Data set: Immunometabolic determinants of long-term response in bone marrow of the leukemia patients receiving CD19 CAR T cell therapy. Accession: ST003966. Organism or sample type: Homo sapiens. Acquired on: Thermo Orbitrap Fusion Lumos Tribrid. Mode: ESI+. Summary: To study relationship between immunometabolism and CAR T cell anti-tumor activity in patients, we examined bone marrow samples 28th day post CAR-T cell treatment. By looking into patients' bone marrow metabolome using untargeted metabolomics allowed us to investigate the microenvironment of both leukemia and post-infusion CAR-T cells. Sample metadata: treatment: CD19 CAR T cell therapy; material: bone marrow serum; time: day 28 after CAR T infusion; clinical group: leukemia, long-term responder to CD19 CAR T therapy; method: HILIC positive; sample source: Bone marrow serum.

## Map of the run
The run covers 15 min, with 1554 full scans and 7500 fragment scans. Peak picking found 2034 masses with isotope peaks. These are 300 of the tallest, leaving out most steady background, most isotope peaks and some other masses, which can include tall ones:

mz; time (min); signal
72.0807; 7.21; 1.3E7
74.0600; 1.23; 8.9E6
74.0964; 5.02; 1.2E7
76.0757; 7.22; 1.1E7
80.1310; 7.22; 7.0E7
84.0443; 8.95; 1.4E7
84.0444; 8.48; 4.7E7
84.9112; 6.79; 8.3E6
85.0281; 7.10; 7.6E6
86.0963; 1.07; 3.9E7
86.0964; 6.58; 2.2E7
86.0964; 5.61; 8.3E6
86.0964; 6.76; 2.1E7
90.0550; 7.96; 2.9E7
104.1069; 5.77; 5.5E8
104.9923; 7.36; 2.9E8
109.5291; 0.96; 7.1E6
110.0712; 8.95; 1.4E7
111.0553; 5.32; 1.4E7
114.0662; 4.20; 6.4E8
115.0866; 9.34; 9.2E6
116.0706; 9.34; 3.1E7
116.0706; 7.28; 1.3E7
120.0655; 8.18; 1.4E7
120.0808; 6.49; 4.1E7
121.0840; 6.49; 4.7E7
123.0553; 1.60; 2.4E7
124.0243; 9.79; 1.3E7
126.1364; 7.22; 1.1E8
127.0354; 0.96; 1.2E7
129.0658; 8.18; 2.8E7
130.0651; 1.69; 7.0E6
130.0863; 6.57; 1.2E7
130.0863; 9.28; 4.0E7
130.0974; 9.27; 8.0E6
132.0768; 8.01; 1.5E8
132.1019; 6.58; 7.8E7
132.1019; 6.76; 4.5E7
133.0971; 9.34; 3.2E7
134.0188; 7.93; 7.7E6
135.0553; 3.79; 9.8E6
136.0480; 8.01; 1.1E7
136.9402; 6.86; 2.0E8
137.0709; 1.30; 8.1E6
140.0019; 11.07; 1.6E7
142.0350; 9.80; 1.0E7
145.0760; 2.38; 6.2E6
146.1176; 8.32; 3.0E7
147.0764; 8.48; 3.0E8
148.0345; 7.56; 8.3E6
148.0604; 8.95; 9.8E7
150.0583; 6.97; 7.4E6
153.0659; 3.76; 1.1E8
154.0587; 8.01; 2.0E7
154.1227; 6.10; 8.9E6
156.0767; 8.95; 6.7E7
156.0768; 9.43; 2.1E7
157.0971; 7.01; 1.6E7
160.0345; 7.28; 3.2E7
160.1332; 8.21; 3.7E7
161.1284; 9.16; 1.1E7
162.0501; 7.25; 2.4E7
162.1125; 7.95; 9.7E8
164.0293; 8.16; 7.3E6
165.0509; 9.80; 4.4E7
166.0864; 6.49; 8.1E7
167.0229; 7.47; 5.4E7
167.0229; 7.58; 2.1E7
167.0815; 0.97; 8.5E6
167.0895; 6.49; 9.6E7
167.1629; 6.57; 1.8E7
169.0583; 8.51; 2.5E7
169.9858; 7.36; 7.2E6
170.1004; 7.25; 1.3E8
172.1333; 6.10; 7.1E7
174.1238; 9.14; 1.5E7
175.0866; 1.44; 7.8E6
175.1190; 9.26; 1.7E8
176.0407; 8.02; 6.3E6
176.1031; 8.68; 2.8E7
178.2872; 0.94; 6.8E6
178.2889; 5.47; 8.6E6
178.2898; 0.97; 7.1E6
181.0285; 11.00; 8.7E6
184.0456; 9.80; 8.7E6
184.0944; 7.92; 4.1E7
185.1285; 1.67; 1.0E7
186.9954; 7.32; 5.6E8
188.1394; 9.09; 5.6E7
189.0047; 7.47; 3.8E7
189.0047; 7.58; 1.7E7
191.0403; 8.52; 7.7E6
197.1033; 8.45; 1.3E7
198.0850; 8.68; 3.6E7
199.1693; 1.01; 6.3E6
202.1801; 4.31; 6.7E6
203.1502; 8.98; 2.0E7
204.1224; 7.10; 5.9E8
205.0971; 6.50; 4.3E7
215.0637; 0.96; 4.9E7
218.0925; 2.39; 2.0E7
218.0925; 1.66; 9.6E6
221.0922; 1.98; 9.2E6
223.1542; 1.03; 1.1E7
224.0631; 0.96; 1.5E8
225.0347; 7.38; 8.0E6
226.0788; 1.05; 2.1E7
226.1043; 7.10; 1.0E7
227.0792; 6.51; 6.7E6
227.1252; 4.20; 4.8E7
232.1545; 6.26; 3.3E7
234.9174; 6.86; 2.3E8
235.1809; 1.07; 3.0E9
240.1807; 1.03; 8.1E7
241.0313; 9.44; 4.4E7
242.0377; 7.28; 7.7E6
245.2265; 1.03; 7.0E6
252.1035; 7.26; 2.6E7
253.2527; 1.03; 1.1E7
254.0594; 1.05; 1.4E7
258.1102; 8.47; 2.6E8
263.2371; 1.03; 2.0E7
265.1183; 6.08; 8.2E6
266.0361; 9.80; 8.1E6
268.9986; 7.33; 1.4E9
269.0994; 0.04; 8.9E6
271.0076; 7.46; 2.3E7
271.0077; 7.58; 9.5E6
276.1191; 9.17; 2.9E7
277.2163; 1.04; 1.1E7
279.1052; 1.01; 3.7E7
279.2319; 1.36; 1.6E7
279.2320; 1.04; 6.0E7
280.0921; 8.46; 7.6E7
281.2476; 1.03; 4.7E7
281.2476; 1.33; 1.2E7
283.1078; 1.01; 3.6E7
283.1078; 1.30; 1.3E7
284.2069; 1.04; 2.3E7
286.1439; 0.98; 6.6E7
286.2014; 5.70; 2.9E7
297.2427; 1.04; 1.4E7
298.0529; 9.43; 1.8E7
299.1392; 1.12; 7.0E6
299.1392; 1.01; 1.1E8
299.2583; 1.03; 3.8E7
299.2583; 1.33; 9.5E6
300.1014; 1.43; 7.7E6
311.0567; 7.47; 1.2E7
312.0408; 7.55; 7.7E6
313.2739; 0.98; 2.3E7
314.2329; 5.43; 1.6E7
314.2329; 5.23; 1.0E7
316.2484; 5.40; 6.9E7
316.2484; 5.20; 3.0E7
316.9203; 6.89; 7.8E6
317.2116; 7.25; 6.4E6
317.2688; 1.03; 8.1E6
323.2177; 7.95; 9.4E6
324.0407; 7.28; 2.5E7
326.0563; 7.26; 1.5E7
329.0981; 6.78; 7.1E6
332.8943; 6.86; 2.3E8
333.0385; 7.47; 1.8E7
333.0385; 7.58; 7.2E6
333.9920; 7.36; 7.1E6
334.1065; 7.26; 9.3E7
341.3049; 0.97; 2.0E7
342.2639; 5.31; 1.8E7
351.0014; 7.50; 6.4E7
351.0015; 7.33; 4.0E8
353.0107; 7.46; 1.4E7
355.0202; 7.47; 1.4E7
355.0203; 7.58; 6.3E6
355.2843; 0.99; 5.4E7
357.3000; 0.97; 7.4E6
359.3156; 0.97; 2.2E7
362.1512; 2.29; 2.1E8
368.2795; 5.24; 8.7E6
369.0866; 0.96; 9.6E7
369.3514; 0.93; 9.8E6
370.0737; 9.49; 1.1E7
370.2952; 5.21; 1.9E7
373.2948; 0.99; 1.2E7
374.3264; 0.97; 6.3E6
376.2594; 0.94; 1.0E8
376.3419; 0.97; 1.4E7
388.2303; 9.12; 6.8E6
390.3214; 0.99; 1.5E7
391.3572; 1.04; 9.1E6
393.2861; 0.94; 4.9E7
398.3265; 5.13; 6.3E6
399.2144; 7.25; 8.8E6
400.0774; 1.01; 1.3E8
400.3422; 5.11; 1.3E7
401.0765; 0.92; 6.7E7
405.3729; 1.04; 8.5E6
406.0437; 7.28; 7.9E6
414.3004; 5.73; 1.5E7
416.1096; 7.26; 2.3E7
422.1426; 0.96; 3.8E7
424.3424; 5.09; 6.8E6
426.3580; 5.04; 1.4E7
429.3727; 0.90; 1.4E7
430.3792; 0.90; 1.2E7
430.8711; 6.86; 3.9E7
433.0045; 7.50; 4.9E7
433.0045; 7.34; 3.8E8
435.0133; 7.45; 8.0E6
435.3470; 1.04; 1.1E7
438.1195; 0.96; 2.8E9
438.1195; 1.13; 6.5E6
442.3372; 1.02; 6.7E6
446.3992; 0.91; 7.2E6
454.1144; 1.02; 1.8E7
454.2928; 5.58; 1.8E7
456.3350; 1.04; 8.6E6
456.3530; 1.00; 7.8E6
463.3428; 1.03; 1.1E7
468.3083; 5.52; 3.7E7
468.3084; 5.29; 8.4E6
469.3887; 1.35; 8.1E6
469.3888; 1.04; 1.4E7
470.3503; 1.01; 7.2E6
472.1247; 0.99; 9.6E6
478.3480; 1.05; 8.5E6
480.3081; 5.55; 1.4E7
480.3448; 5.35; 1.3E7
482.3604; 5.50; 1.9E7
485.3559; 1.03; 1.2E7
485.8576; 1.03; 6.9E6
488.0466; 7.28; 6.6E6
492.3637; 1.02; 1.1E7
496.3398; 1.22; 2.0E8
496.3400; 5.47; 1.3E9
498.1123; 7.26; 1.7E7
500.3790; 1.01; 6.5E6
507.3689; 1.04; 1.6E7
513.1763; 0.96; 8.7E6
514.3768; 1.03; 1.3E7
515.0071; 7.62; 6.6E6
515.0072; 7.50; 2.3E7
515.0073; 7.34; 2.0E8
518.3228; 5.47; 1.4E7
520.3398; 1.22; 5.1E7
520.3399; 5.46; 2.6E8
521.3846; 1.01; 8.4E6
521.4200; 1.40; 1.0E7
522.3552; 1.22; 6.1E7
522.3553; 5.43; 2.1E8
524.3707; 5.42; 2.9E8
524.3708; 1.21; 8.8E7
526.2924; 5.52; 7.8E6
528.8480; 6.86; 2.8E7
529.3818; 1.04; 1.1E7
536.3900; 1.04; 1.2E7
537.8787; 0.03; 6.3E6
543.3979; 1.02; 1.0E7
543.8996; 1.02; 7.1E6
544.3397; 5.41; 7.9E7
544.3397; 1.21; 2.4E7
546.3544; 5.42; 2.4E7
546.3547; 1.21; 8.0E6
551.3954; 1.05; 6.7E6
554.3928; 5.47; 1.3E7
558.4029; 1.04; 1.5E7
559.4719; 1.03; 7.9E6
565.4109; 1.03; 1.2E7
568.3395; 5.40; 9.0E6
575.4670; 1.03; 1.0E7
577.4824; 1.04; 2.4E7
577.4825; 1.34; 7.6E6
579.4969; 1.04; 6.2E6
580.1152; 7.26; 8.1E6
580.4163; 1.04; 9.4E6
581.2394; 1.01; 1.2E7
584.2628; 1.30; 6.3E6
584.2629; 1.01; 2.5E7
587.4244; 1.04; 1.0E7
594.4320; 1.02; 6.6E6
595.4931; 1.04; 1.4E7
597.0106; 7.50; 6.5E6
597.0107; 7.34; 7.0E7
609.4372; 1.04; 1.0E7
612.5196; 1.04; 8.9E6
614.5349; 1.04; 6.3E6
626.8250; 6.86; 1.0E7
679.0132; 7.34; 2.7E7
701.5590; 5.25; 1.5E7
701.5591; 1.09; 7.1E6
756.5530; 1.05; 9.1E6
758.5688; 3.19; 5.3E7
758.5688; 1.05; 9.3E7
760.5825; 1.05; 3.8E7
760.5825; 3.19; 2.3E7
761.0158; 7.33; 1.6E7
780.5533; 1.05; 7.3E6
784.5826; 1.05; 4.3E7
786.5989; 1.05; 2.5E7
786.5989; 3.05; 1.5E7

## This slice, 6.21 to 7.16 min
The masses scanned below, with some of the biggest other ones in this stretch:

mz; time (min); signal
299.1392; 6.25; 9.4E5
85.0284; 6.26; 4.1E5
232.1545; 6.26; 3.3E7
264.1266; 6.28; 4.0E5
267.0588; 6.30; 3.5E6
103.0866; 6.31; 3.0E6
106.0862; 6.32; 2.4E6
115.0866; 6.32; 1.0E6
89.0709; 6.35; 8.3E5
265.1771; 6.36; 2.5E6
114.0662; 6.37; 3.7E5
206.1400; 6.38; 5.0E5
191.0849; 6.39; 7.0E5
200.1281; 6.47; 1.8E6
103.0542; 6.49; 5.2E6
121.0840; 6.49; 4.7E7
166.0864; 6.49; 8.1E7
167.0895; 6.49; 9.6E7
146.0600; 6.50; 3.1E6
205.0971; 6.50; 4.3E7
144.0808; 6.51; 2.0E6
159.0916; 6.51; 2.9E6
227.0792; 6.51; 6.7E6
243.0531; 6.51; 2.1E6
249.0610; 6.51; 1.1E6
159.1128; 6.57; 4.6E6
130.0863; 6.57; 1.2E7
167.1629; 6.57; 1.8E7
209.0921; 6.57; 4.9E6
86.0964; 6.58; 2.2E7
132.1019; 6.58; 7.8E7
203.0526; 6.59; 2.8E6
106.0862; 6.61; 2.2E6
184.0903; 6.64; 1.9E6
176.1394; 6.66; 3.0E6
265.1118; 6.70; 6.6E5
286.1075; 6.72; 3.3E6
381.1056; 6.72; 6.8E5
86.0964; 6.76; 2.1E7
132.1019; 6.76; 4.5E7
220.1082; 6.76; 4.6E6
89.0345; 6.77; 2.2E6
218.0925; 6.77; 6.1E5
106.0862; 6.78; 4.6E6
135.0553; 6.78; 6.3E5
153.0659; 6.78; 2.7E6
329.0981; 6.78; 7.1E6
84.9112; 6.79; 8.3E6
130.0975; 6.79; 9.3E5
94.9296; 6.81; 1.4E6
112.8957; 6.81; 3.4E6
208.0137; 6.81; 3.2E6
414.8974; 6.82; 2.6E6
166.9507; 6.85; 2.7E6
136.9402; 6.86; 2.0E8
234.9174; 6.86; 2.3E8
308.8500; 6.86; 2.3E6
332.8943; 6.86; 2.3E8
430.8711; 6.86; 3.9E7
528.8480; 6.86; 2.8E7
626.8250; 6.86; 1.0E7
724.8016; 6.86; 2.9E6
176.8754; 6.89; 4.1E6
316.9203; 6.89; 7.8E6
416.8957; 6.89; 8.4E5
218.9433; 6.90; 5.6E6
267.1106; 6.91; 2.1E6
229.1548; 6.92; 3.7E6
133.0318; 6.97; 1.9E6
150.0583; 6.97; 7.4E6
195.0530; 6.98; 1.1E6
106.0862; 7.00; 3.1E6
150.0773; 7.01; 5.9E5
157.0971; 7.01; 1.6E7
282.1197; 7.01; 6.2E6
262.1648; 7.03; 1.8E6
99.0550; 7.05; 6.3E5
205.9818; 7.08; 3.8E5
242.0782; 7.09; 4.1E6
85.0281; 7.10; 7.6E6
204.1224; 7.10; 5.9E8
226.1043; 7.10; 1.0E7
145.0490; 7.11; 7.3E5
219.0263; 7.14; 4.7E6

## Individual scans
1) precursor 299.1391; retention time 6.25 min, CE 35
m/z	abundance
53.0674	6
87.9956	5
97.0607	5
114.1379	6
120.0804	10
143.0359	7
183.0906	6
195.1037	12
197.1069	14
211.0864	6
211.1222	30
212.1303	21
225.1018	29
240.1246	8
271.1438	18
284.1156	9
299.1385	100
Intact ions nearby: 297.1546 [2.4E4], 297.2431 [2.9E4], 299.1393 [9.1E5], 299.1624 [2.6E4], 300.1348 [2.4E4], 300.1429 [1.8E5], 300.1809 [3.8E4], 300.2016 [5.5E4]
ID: Ion formula C17H19N2O3+; adduct and structure open.
Peaks:
  120.0804: C8H10N+
  143.0359: C9H5NO+•
  183.0906: C12H11N2+
  195.1037: C14H13N+•
  197.1069: C13H13N2+
  211.0864: C13H11N2O+ loss of C4H8O2
  211.1222: C14H15N2+ loss of C3H4O3
  212.1303: C14H16N2+•
  225.1018: C14H13N2O+ loss of C3H6O2
  240.1246: C15H16N2O+•
  271.1438: C16H19N2O2+ loss of CO
  299.1385: C17H19N2O3+ precursor
Ranked candidates for C17H18N2O3 [M+H]+:
  0.11 CC1(C)CC(=O)C2=C(C1)N(CC(=O)O)c1ccccc1N=C2
  0.89 other

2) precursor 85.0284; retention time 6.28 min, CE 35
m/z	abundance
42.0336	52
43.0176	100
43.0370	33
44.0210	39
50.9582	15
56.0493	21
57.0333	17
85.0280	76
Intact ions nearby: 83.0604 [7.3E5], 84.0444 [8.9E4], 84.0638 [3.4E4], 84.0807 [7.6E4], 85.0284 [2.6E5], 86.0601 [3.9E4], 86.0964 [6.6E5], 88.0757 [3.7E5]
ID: Ion formula C4H5O2+; adduct and structure open. May be an in-source fragment.

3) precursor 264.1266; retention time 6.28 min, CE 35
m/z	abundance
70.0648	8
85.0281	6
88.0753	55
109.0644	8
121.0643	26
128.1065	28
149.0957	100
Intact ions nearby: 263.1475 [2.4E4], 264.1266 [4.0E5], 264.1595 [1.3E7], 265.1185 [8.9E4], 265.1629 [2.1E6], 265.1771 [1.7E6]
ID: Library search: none. Formula candidates: C11H22NO4S+, score 0.87. Under C11H22NO4S+: assigned ions: 149.0957 C10H13O+, 128.1065 C7H14NO+, 121.0643 C8H9O+, 109.0644 C7H9O+, 88.0753 C4H10NO+, 85.0281 C4H5O2+, 70.0648 C4H8N+. The spectrum may be mixed.

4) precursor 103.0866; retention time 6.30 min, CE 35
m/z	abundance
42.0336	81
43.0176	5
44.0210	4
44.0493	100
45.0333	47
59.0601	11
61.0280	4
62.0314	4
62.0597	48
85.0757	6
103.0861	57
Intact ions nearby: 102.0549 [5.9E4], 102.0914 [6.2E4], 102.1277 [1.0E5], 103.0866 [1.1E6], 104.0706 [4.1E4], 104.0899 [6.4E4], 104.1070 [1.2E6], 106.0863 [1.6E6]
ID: Ion formula C4H11N2O+; adduct and structure open. Likely class: Organonitrogen compounds.
Peaks:
  42.0336: C2H4N+ loss of C2H7NO
  43.0176: C2H3O+ loss of C2H8N2
  44.0493: C2H6N+ loss of C2H5NO
  45.0333: C2H5O+ loss of C2H6N2
  59.0601: C2H7N2+ loss of C2H4O
  62.0597: C2H8NO+ loss of C2H3N
  85.0757: C4H9N2+ loss of H2O
  103.0861: C4H11N2O+ precursor

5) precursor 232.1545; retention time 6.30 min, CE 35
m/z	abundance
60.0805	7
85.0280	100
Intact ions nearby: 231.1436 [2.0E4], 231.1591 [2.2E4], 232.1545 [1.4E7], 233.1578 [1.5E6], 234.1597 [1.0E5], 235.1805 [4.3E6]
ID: Ion formula C11H22NO4+; adduct and structure open. Likely class: Fatty Acyls.
Peaks:
  60.0805: C3H10N+
  85.0280: C4H5O2+

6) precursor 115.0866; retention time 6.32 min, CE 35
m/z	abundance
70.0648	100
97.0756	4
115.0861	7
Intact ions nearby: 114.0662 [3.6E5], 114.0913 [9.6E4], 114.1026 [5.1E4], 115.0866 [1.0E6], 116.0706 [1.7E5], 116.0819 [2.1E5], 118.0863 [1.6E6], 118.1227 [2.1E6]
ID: Ion formula C5H11N2O+; adduct and structure open. Likely class: Carboxylic acids and derivatives.
Peaks:
  70.0648: C4H8N+ loss of CH3NO
  97.0756: C5H9N2+ loss of H2O
  115.0861: C5H11N2O+ precursor
Ranked candidates:
  0.15 3-aminopiperidin-2-one, NC1CCCNC1=O as [M+H]+
  0.15 Ornithine, NCCCC(N)C(=O)O as [M+H-H2O]+
  0.04 prolinamide, NC(=O)C1CCCN1 as [M+H]+
  0.66 other

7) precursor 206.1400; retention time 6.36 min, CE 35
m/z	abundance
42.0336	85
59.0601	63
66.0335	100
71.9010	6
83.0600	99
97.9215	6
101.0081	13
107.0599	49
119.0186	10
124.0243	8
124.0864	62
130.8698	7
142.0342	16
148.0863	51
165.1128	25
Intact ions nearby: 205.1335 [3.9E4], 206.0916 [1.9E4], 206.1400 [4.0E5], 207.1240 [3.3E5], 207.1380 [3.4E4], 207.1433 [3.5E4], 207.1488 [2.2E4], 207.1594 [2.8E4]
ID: Ion formula C10H16N5+; adduct and structure open.
Peaks:
  42.0336: C2H4N+
  59.0601: C2H7N2+
  66.0335: C4H4N+
  83.0600: C4H7N2+
  107.0599: C6H7N2+ loss of C4H9N3
  124.0864: C6H10N3+ loss of C4H6N2
  148.0863: C8H10N3+ loss of C2H6N2
  165.1128: C8H13N4+ loss of C2H3N

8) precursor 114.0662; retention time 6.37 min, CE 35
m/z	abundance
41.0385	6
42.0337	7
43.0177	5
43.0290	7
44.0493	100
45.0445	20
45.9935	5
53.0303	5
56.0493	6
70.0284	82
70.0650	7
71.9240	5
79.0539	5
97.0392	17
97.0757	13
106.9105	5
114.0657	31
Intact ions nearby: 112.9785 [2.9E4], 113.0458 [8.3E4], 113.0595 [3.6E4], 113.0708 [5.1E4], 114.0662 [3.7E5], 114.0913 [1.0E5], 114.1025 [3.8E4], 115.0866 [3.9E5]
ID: Likely formula C4H7N3O ([M+H]+, ion C4H8N3O+).
Peaks:
  41.0385: C3H5+ loss of CH3N3O
  42.0337: C2H4N+ loss of C2H4N2O
  43.0177: C2H3O+ loss of C2H5N3
  44.0493: C2H6N+ loss of C2H2N2O
  56.0493: C3H6N+ loss of CH2N2O
  70.0284: C3H4NO+ loss of CH4N2
  97.0392: C4H5N2O+ loss of NH3
  114.0657: C4H8N3O+ precursor

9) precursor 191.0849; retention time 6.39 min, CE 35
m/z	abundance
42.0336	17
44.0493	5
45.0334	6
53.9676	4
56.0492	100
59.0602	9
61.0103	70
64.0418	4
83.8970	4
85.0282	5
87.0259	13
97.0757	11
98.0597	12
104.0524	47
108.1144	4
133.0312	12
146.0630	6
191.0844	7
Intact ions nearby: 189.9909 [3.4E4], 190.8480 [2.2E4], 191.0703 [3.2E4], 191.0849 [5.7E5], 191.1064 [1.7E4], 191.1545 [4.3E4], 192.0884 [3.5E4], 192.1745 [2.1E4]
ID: Likely formula C7H14N2O2S ([M+H]+, ion C7H15N2O2S+). Likely class: Carboxylic acids and derivatives.
Peaks:
  42.0336: C2H4N+
  44.0493: C2H6N+
  45.0334: C2H5O+
  56.0492: C3H6N+
  59.0602: C2H7N2+
  61.0103: C2H5S+
  85.0282: C4H5O2+
  87.0259: C4H7S+
  97.0757: C5H9N2+ loss of C2H6O2S
  98.0597: C5H8NO+ loss of C2H7NOS
  104.0524: C4H10NS+ loss of C3H5NO2
  133.0312: C5H9O2S+ loss of C2H6N2
  146.0630: C6H12NOS+ loss of CH3NO
  191.0844: C7H15N2O2S+ precursor
Ranked candidates for C7H14N2O2S [M+H]+:
  0.38 2-(1-aminoethylideneamino)-4-methylsulfanylbutanoic acid, CSCCC(N=C(C)N)C(=O)O
  0.62 other

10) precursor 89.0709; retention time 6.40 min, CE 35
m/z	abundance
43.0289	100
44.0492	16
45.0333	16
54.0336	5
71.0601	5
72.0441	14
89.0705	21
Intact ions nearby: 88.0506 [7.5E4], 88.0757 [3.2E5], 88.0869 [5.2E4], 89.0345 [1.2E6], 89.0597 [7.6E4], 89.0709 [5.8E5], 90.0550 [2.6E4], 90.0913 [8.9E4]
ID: Likely formula C3H8N2O ([M+H]+, ion C3H9N2O+).
Peaks:
  44.0492: C2H6N+ loss of CH3NO
  54.0336: C3H4N+ loss of H2O + NH3
  71.0601: C3H7N2+ loss of H2O
  72.0441: C3H6NO+ loss of NH3
  89.0705: C3H9N2O+ precursor
Ranked candidates for C3H8N2O [M+H]+:
  0.22 2-hydroxypropanimidamide, CC(O)C(=N)N
  0.04 alaninamide, CC(N)C(N)=O
  0.74 other

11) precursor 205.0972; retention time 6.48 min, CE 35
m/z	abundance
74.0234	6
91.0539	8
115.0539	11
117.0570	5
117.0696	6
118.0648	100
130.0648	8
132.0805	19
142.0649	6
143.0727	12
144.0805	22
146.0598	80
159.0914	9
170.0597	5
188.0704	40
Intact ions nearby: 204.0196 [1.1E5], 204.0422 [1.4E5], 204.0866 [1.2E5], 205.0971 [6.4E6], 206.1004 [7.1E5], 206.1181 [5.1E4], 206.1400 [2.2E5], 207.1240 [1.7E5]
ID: Neutral formula C11H12N2O2 ([M+H]+); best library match Tryptophan, SMILES NC(Cc1c[nH]c2ccccc12)C(=O)O. Class: Organoheterocyclic compounds > Indoles and derivatives.
Peaks:
  74.0234: C2H4NO2+
  91.0539: C7H7+
  115.0539: C9H7+ loss of C2H6N2O2
  117.0696: C9H9+ loss of C2H4N2O2
  118.0648: C8H8N+ loss of C3H5NO2
  130.0648: C9H8N+ indolylmethyl (quinolinium)
  132.0805: C9H10N+ loss of C2H3NO2
  142.0649: C10H8N+ loss of CH5NO2
  143.0727: C10H9N+•
  144.0805: C10H10N+ loss of CH3NO2
  146.0598: C9H8NO+ loss of C2H5NO
  159.0914: C10H11N2+ tryptophan immonium
  170.0597: C11H8NO+ loss of H2O + NH3
  188.0704: C11H10NO2+ loss of NH3

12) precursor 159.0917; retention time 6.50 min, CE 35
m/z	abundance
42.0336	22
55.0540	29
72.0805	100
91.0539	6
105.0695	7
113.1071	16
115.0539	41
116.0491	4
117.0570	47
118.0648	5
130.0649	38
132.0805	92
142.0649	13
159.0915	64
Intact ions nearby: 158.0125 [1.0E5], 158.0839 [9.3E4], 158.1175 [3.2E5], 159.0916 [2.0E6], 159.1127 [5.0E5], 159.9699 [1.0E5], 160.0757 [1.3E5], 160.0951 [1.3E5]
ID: Likely formula C10H10N2 ([M+H]+, ion C10H11N2+).
Peaks:
  42.0336: C2H4N+
  55.0540: C4H7+
  91.0539: C7H7+ loss of C3H4N2
  105.0695: C8H9+ loss of C2H2N2
  115.0539: C9H7+ loss of CH4N2
  116.0491: C8H6N+ loss of C2H5N
  117.0570: C8H7N+•
  118.0648: C8H8N+ loss of C2H3N
  130.0649: C9H8N+ loss of CH3N
  132.0805: C9H10N+ loss of HCN
  142.0649: C10H8N+ loss of NH3
  159.0915: C10H11N2+ precursor
Ranked candidates for C10H10N2 [M+H]+:
  0.21 4-phenyl-1H-pyrrol-3-amine, Nc1c[nH]cc1-c1ccccc1
  0.05 3-(aziridin-2-yl)-1H-indole, c1ccc2c(C3CN3)c[nH]c2c1
  0.74 other

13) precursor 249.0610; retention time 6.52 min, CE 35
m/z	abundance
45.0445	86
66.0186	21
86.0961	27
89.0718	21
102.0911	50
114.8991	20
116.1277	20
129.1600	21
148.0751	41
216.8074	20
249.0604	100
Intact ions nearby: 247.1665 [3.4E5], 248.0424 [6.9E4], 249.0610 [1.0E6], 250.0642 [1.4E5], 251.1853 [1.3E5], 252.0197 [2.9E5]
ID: Elutes with scan 11, and the two masses fit one molecule, C11H12N2O2, as [M+H]+ there and [M+2Na-H]+ here. Without that clue: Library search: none. Formula: undetermined.

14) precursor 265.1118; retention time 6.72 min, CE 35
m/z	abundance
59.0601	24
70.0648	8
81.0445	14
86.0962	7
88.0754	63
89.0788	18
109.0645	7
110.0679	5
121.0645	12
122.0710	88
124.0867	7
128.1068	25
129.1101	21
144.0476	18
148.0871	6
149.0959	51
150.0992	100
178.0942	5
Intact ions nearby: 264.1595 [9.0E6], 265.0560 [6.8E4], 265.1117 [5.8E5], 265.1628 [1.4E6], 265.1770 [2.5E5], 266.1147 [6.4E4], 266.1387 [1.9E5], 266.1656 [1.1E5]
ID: Tentative composition C12H17N4OS+. The spectrum may be mixed.
Peaks:
  59.0601: C2H7N2+
  70.0648: C4H8N+
  81.0445: C4H5N2+
  86.0962: C5H12N+
  88.0754: C4H10NO+
  109.0645: C7H9O+
  121.0645: C8H9O+
  122.0710: C6H8N3+
  124.0867: C6H10N3+
  128.1068: C7H14NO+
  144.0476: C6H10NOS+
  148.0871: C8H10N3+
  149.0959: C10H13O+

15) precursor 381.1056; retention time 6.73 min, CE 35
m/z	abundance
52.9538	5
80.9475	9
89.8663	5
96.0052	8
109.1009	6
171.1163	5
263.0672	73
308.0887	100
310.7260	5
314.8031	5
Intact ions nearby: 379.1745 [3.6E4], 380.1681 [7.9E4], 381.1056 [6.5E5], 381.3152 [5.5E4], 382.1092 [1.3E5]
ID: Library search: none. Formula candidates: C13H22N2O9P+, score 0.33. Fragments with one fitting formula: 109.1009 C8H13+.

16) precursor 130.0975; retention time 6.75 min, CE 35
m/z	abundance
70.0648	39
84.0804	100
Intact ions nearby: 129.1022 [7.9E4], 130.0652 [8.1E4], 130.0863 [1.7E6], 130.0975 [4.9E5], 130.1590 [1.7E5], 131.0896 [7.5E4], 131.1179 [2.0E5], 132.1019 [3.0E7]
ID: Ion formula C5H12N3O+; adduct and structure open. The spectrum may be mixed.

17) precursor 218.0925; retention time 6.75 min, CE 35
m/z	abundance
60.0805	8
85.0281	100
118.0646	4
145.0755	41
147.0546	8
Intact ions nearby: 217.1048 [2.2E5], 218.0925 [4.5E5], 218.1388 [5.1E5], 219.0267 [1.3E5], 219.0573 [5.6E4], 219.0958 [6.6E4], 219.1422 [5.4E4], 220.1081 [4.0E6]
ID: Likely formula C11H11N3O2 ([M+H]+, ion C11H12N3O2+). The spectrum may be mixed.
Peaks:
  85.0281: C4H5O2+
  118.0646: C8H8N+
  145.0755: C9H9N2+ loss of C2H3NO2
  147.0546: C8H7N2O+ loss of C3H5NO

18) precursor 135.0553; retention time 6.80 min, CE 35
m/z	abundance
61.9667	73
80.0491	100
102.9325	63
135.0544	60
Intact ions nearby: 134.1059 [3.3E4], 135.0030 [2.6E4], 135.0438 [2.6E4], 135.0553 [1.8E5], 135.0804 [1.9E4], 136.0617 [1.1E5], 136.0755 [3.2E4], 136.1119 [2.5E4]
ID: Tentative composition C7H7N2O+.

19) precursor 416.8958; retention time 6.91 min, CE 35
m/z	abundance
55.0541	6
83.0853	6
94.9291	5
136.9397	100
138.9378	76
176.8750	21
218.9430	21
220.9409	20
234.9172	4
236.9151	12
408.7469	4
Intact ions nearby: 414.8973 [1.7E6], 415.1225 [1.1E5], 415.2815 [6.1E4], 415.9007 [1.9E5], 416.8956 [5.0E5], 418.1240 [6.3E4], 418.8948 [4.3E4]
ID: Likely inorganic or metal-containing ion.

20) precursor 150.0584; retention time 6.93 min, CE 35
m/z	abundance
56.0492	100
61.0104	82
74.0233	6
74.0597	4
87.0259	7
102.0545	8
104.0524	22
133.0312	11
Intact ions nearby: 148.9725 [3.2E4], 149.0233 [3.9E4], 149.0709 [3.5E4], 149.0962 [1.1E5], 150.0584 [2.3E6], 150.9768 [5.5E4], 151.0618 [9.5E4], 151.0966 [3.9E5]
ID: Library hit: Methionine; C5H11NO2S; [M+H]+; O=C(O)C(N)CCSC. Belongs to Organic acids and derivatives / Carboxylic acids and derivatives.
Peaks:
  56.0492: C3H6N+ loss of C2H6O2S
  61.0104: C2H5S+ loss of C3H7NO2
  74.0233: C2H4NO2+ loss of C3H8S
  87.0259: C4H7S+ loss of CH5NO2
  102.0545: C4H8NO2+ loss of CH4S
  104.0524: C4H10NS+ loss of CH2O2
  133.0312: C5H9O2S+ loss of NH3

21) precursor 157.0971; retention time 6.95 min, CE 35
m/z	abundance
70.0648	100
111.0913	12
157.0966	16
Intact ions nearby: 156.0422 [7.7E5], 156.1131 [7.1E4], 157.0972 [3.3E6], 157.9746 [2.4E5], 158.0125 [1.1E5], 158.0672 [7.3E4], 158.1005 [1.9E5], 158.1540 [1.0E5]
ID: Likely formula C7H12N2O2 ([M+H]+, ion C7H13N2O2+). Likely class: Carboxylic acids and derivatives.
Peaks:
  70.0648: C4H8N+ loss of C3H5NO2
  111.0913: C6H11N2+ loss of CH2O2
  157.0966: C7H13N2O2+ precursor
Ranked candidates for C7H12N2O2 [M+H]+:
  0.16 4-Homoectoine, CC1=NCCCC(C(=O)O)N1
  0.84 other

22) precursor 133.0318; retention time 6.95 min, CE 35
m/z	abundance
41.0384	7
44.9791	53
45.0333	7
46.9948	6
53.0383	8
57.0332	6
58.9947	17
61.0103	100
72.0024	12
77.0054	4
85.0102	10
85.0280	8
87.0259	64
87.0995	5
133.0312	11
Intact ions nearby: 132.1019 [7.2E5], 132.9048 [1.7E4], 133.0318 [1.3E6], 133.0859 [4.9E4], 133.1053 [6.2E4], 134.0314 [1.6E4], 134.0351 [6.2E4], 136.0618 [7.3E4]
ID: Comes out with scan 20, and the two masses fit one molecule, C5H11NO2S, as [M+H]+ there and [M+H-NH3]+ here. So this ion is probably C5H9O2S+.
Peaks:
  41.0384: C3H5+ loss of C2H4O2S
  44.9791: CHS+ loss of C4H8O2
  45.0333: C2H5O+ loss of C3H4OS
  46.9948: CH3S+ loss of C4H6O2
  53.0383: C4H5+ loss of CH4O2S
  57.0332: C3H5O+ loss of C2H4OS
  58.9947: C2H3S+ loss of C3H6O2
  61.0103: C2H5S+ loss of C3H4O2
  77.0054: C2H5OS+ loss of C3H4O
  85.0102: C4H5S+ loss of CH4O2
  85.0280: C4H5O2+ loss of CH4S
  87.0259: C4H7S+ loss of CH2O2
  133.0312: C5H9O2S+ precursor
Ranked candidates for C5H8O2S [M+H]+:
  0.12 3-methylsulfanyloxolan-2-one, CSC1CCOC1=O
  0.88 other

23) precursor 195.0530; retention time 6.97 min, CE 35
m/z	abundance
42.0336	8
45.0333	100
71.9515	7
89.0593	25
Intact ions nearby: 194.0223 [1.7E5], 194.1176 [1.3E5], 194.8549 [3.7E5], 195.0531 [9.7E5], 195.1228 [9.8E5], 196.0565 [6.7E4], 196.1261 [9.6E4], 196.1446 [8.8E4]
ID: Ion formula C7H12KN2O2+; adduct and structure open. Another ion of the same compound would help confirm this.
Peaks:
  42.0336: C2H4N+
  45.0333: C2H5O+

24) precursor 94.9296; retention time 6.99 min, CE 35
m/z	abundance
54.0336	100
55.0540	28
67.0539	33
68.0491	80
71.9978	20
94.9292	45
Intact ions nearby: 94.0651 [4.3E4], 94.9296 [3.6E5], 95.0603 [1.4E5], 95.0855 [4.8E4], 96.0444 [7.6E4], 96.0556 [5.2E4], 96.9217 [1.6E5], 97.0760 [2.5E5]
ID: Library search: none. Formula: undetermined.

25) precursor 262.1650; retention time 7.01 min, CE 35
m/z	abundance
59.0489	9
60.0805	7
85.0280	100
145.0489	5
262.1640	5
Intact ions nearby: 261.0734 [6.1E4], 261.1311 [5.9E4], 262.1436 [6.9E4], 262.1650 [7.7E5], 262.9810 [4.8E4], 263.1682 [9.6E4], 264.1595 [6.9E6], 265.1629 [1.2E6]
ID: acylcarnitine; CAR 5:0;O; C12H23NO5; [M+H]+.
Peaks:
  59.0489: C3H7O+
  60.0805: C3H10N+
  85.0280: C4H5O2+
  145.0489: C6H9O4+
  262.1640: C12H24NO5+ precursor

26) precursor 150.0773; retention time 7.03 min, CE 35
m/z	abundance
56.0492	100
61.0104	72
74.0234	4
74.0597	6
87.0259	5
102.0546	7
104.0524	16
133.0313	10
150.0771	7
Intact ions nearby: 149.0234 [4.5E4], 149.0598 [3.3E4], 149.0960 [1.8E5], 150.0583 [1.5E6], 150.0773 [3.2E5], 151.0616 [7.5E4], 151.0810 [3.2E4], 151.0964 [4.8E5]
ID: Ion formula C6H8N5+; adduct and structure open. May be an in-source fragment.
Peaks:
  56.0492: C3H6N+ loss of C3H2N4
  150.0771: C6H8N5+ precursor

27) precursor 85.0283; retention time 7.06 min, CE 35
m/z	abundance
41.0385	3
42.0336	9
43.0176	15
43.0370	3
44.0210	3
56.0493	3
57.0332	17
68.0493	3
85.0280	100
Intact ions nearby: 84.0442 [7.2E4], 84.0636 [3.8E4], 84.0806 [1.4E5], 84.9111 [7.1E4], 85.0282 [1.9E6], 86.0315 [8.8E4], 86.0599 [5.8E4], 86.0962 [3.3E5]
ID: Ion formula C4H5O2+; adduct and structure open. May be an in-source fragment.
Peaks:
  41.0385: C3H5+ loss of CO2
  43.0176: C2H3O+ loss of C2H2O
  57.0332: C3H5O+ loss of CO
  85.0280: C4H5O2+ precursor

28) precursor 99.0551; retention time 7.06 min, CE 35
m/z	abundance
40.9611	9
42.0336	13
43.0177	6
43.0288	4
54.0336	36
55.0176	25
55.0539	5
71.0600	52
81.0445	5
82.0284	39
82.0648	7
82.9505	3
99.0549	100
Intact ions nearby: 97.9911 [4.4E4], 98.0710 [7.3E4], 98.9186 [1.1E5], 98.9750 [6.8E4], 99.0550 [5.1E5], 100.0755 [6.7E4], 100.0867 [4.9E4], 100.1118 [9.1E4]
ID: Ion formula C4H7N2O+; adduct and structure open.
Peaks:
  42.0336: C2H4N+ loss of C2H3NO
  43.0177: C2H3O+ loss of C2H4N2
  54.0336: C3H4N+ loss of CH3NO
  55.0176: C3H3O+ loss of CH4N2
  71.0600: C3H7N2+ loss of CO
  81.0445: C4H5N2+ loss of H2O
  82.0284: C4H4NO+ loss of NH3
  99.0549: C4H7N2O+ precursor

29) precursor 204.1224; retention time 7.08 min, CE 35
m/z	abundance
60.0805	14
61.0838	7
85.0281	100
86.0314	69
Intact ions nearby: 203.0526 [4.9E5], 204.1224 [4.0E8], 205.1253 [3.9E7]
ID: Ion formula C9H18NO4+; adduct and structure open. Likely class: Fatty Acyls.
Peaks:
  60.0805: C3H10N+
  85.0281: C4H5O2+

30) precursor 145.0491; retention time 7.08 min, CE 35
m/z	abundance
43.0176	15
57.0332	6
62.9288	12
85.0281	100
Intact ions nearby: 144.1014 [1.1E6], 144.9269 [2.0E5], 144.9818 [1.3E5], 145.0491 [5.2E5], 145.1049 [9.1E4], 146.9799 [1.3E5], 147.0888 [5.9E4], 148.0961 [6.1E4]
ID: Ion formula C6H9O4+; adduct and structure open.
Peaks:
  43.0176: C2H3O+
  57.0332: C3H5O+ loss of C3H4O3
  85.0281: C4H5O2+ loss of C2H4O2

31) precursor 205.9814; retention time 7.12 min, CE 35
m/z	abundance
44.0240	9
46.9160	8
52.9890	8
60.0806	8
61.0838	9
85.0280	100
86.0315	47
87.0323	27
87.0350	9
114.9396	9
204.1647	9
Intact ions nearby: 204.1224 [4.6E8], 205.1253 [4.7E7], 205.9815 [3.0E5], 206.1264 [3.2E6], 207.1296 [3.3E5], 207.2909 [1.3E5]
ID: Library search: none. Formula: undetermined. The spectrum may be mixed.

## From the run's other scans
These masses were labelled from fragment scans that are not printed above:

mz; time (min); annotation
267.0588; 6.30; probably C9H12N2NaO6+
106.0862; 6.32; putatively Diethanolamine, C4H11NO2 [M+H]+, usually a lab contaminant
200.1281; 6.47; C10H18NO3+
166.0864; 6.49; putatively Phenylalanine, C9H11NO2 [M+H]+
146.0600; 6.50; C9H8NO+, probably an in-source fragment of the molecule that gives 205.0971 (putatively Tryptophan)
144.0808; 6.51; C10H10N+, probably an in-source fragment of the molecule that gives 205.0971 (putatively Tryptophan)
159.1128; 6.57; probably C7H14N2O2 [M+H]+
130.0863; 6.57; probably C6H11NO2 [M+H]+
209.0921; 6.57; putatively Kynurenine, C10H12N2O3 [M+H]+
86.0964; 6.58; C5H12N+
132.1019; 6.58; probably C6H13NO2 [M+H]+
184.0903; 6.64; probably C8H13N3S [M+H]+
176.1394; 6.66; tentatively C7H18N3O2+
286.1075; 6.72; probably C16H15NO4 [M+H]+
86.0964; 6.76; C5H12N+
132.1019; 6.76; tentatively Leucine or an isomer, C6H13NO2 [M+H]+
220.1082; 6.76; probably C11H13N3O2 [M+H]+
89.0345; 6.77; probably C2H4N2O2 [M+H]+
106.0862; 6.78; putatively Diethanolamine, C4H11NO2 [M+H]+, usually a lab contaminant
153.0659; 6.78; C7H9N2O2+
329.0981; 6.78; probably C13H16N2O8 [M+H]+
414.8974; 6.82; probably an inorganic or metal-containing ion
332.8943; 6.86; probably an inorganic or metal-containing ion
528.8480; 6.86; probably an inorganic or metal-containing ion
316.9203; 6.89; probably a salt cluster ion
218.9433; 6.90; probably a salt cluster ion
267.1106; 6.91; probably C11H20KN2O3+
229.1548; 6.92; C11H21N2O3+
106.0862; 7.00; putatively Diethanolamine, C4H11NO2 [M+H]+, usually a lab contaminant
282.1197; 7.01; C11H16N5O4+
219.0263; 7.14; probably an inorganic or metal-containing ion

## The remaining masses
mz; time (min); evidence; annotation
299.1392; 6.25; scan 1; C17H19N2O3+
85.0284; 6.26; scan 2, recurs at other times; probably C4H5O2+ (perhaps background, or a peak's tail)
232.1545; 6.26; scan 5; C11H22NO4+
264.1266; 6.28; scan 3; unlabelled
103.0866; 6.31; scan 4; C4H11N2O+
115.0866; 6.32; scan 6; C5H11N2O+
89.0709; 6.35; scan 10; probably C3H8N2O [M+H]+
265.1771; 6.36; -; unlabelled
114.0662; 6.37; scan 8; probably C4H7N3O [M+H]+
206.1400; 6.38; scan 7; C10H16N5+
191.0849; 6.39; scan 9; probably C7H14N2O2S [M+H]+
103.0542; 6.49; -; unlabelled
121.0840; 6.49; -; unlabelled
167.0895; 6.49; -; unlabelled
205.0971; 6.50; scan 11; putatively Tryptophan, C11H12N2O2 [M+H]+
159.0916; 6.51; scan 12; probably C10H10N2 [M+H]+
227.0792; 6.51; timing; probably [M+Na]+ of the molecule that gives 205.0971 (putatively Tryptophan)
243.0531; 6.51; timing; probably [M+K]+ of the molecule that gives 205.0971 (putatively Tryptophan)
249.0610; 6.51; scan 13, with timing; probably [M+2Na-H]+ of the molecule that gives 205.0971 (putatively Tryptophan)
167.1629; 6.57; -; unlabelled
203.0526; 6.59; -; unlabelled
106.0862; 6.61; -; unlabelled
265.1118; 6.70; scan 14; tentatively C12H17N4OS+ (the spectrum may be mixed)
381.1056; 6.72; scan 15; unlabelled
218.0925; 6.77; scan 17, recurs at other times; probably C11H11N3O2 [M+H]+ (the spectrum may be mixed) (perhaps background, or a peak's tail)
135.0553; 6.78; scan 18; tentatively C7H7N2O+
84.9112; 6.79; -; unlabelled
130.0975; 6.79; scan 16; probably C5H12N3O+ (the spectrum may be mixed)
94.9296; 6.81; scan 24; unlabelled
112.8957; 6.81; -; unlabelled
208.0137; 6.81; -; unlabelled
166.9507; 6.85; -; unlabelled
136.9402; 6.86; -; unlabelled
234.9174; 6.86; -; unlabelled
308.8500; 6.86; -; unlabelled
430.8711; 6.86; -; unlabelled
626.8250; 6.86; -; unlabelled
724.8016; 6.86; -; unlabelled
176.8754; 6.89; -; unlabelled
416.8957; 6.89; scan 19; probably an inorganic or metal-containing ion
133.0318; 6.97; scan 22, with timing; probably [M+H-NH3]+ of the molecule that gives 150.0583 (putatively Methionine)
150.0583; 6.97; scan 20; putatively Methionine, C5H11NO2S [M+H]+
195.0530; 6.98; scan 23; probably C7H12KN2O2+
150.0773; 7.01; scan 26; probably C6H8N5+
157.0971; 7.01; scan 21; probably C7H12N2O2 [M+H]+
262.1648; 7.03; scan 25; CAR 5:0;O, C12H23NO5 [M+H]+
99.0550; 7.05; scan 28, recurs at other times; C4H7N2O+ (perhaps background, or a peak's tail)
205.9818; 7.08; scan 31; unlabelled
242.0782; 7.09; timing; probably [M+K]+ of the molecule that gives 204.1224 (C9H17NO4)
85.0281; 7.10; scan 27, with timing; C4H5O2+, probably an in-source fragment of the molecule that gives 204.1224 (C9H17NO4)
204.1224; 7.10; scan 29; C9H18NO4+, which with 226.1043, 242.0782 and 85.0281 fits [M+H]+ of C9H17NO4
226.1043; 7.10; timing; probably [M+Na]+ of the molecule that gives 204.1224 (C9H17NO4)
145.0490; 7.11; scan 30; C6H9O4+

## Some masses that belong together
- At 6.50 min, 6 masses probably come from one molecule, putatively Tryptophan (C11H12N2O2): 205.0971 [M+H]+, 227.0792 [M+Na]+, 243.0531 [M+K]+, 249.0610 [M+2Na-H]+, 144.0808 fragment and 146.0600 fragment.
- At 6.97 min, 2 masses probably come from one molecule, putatively Methionine (C5H11NO2S): 150.0583 [M+H]+ and 133.0318 [M+H-NH3]+.
- At 7.10 min, 4 masses probably come from one molecule, C9H17NO4: 204.1224 [M+H]+, 226.1043 [M+Na]+, 242.0782 [M+K]+ and 85.0281 fragment.